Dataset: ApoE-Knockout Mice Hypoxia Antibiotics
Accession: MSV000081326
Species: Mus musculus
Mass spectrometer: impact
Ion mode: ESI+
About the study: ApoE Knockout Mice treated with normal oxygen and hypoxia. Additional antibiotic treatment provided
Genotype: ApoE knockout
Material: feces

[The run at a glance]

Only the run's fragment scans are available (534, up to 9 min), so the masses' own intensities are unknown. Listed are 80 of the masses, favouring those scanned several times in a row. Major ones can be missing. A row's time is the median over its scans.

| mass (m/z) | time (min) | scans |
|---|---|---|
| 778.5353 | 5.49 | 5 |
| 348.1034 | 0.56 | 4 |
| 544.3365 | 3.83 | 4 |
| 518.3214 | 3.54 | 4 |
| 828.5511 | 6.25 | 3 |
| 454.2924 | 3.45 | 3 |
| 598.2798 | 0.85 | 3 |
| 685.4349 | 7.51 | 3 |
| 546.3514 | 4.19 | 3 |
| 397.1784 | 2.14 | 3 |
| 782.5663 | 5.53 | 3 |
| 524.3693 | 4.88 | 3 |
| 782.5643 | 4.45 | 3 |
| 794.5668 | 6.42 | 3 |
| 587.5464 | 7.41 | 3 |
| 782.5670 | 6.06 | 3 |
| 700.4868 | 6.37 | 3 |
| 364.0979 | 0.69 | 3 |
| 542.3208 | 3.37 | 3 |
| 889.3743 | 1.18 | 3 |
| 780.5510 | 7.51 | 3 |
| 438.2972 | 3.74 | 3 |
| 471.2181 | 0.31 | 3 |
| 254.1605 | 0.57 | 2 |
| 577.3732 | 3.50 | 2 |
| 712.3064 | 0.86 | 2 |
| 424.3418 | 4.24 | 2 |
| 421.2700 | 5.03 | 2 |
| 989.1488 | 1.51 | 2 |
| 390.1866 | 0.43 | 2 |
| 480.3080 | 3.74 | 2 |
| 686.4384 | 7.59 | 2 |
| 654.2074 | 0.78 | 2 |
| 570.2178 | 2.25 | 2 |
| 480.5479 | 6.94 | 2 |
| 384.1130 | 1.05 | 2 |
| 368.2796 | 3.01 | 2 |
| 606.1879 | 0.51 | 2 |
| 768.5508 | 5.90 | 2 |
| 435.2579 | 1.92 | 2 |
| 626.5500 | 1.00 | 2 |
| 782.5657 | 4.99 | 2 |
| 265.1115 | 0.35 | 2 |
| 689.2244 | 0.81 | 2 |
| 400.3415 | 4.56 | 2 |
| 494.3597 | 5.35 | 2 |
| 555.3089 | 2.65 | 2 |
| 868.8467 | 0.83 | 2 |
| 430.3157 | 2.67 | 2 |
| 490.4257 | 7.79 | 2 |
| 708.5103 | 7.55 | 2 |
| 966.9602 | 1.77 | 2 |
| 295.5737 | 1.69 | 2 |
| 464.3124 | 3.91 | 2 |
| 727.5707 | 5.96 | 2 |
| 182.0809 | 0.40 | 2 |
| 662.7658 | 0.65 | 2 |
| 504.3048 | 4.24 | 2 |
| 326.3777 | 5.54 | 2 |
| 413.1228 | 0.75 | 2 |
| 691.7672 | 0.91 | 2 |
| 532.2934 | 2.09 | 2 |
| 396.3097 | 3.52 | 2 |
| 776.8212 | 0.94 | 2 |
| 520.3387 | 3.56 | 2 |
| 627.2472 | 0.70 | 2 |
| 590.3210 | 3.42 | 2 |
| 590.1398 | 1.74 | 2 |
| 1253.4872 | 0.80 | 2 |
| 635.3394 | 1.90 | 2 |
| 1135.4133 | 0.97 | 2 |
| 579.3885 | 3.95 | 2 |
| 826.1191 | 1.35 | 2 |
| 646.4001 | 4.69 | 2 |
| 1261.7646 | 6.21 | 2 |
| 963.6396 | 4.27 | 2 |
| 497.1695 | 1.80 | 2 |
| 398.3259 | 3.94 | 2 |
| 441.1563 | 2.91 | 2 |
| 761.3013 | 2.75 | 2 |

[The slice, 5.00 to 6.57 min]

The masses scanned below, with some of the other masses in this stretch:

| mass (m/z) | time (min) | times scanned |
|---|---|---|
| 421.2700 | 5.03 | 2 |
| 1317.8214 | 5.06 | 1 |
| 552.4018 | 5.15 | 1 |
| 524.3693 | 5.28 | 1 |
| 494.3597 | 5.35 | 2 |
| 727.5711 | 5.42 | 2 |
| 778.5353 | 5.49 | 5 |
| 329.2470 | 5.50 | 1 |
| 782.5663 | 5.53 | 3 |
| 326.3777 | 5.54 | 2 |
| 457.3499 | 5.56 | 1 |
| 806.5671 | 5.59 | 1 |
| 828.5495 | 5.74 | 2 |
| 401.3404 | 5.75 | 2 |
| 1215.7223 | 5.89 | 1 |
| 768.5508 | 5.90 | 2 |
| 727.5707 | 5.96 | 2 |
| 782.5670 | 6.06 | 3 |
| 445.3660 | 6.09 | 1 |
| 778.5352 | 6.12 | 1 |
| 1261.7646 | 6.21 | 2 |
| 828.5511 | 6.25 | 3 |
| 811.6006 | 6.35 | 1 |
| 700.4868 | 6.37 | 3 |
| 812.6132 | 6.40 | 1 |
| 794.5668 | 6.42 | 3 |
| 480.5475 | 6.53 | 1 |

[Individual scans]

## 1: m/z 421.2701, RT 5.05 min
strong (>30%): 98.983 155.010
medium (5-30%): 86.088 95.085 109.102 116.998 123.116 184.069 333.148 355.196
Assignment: Tentative composition C21H42O6P+.
Fragment ions:
  155.010 C3H8O5P+
  123.116 C9H15+
  109.102 C8H13+
  98.983 H4O4P+
  95.085 C7H11+

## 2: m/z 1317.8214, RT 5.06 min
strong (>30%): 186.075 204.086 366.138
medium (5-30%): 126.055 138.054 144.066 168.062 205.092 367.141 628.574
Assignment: Tentative composition C65H117N6O21+.
Fragment ions:
  366.138 C14H24NO10+
  204.086 C8H14NO5+
  186.075 C8H12NO4+
  168.062 C3H10N3O5+
  144.066 C6H10NO3+
  138.054 C7H8NO2+
  126.055 C6H8NO2+

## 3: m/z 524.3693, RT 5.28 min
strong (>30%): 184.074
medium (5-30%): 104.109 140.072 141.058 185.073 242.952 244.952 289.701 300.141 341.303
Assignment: The ion is C26H55NO7P+.

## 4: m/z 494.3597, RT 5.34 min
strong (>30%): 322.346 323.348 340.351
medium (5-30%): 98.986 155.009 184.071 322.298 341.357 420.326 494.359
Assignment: The ion is C25H53NO6P+. This scan alone may not settle the call.
Fragment ions:
  494.359 C25H53NO6P+ (precursor)
  322.346 C22H44N+
  155.009 C3H8O5P+

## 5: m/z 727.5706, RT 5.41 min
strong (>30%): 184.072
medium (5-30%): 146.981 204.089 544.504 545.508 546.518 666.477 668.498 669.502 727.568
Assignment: Tentative composition C39H81N2NaO6P+.
Fragment ions:
  727.568 C39H81N2NaO6P+ (precursor)
  668.498 C36H72NNaO6P+
  544.504 C34H67NNaO2+
  146.981 C2H5NaO4P+

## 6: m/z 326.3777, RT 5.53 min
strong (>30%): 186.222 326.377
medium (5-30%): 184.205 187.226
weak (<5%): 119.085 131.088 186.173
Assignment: [M]+ of C22H48N; a weak lead is Didecyl-dimethylammonium, CCCCCCCCCC[N+](C)(C)CCCCCCCCCC or something close to it.
Fragment ions:
  326.377 C22H48N+ (precursor)
  186.222 C12H28N+
  184.205 C12H26N+

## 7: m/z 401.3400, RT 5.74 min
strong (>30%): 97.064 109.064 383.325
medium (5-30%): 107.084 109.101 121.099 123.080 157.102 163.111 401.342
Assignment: The ion is C27H45O2+.

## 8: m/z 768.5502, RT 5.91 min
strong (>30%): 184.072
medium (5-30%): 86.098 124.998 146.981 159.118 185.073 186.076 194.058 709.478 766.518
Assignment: Likely formula C43H78NO8P ([M+H]+, ion C43H79NO8P+).
Fragment ions:
  709.478 C40H70O8P+
  194.058 C6H13NO4P+
  184.072 C5H15NO4P+

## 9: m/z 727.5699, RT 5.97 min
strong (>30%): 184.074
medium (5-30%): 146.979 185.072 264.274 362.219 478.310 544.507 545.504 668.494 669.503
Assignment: Tentatively the lipid SM 36:3;O2 (C41H79N2O6P, [M+H]+). This scan alone may not settle the call.
Fragment ions:
  544.507 C36H66NO2+
  184.074 C5H15NO4P+

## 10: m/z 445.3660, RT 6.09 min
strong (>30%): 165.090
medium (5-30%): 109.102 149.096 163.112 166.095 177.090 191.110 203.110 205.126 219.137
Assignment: Tentative composition C29H49O3+.

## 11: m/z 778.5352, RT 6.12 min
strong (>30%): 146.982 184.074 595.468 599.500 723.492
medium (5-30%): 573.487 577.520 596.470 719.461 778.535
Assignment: The ion is C44H77NO8P+. Likely class: Glycerophospholipids. This scan alone may not settle the call.
Fragment ions:
  778.535 C44H77NO8P+ (precursor)
  723.492 C41H72O8P+
  719.461 C41H68O8P+
  595.468 C32H68O7P+
  577.520 C37H69O4+
  573.487 C37H65O4+
  184.074 C5H15NO4P+

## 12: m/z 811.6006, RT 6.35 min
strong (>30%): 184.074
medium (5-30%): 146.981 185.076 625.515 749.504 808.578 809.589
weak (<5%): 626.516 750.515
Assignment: Probably PC 38:4, C46H84NO8P, as [M+H]+. The selected precursor is its M+1 isotope peak.

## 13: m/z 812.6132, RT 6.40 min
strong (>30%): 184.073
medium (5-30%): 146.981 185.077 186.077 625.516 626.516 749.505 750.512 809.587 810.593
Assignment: Likely formula C46H86NO8P ([M+H]+, ion C46H87NO8P+). This scan alone may not settle the call.
Fragment ions:
  625.516 C34H74O7P+
  184.073 C5H15NO4P+

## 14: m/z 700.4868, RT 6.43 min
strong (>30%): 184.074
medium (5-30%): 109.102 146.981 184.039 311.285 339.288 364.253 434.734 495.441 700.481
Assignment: Tentative composition C36H72NNaO8P+.
Fragment ions:
  700.481 C36H72NNaO8P+ (precursor)
  495.441 C31H59O4+
  339.288 C21H39O3+
  184.039 C11H6NO2+
  146.981 C2H5NaO4P+

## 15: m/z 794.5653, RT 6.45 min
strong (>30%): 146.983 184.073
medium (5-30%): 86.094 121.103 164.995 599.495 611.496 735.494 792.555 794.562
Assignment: Likely formula C45H80NO8P ([M+H]+, ion C45H81NO8P+).
Fragment ions:
  735.494 C42H72O8P+
  184.073 C5H15NO4P+
  164.995 C4H6O5P+

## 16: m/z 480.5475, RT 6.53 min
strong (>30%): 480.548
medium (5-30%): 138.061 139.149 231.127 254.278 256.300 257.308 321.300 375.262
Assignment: Tentative composition C33H70N+. This scan alone may not settle the call.

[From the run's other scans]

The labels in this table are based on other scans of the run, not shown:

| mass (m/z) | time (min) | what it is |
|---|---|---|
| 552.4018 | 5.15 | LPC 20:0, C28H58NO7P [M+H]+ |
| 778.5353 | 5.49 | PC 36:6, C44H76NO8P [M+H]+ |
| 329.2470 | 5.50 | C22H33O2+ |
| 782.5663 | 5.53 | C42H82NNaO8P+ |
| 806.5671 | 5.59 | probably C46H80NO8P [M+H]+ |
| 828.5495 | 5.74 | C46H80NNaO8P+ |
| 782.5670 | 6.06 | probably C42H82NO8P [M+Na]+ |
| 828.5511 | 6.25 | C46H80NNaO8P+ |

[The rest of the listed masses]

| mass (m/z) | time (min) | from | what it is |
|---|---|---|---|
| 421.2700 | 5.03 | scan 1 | tentatively C21H42O6P+ |
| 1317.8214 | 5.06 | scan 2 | tentatively C65H117N6O21+ |
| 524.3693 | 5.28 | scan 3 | probably C26H55NO7P+ |
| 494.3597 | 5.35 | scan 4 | probably C25H53NO6P+ |
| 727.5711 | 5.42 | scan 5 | tentatively C39H81N2NaO6P+ |
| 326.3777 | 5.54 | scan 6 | tentatively Didecyl-dimethylammonium or an isomer, C22H48N [M]+, usually a lab contaminant |
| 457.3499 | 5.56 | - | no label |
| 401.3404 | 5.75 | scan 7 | probably C27H45O2+ |
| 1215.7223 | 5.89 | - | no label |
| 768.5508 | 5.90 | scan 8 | probably C43H78NO8P [M+H]+ |
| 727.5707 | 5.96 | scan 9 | tentatively SM 36:3;O2, C41H79N2O6P [M+H]+ |
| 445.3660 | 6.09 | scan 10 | tentatively C29H49O3+ |
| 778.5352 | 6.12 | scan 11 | probably C44H77NO8P+ |
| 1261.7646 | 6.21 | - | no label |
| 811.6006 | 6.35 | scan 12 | perhaps an isotope peak of C46H85NO8P+ |
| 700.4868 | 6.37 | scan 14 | tentatively C36H72NNaO8P+ |
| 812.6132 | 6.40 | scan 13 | probably C46H86NO8P [M+H]+ |
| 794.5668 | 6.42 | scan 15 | probably C45H80NO8P [M+H]+ |
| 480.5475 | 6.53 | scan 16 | tentatively C33H70N+ |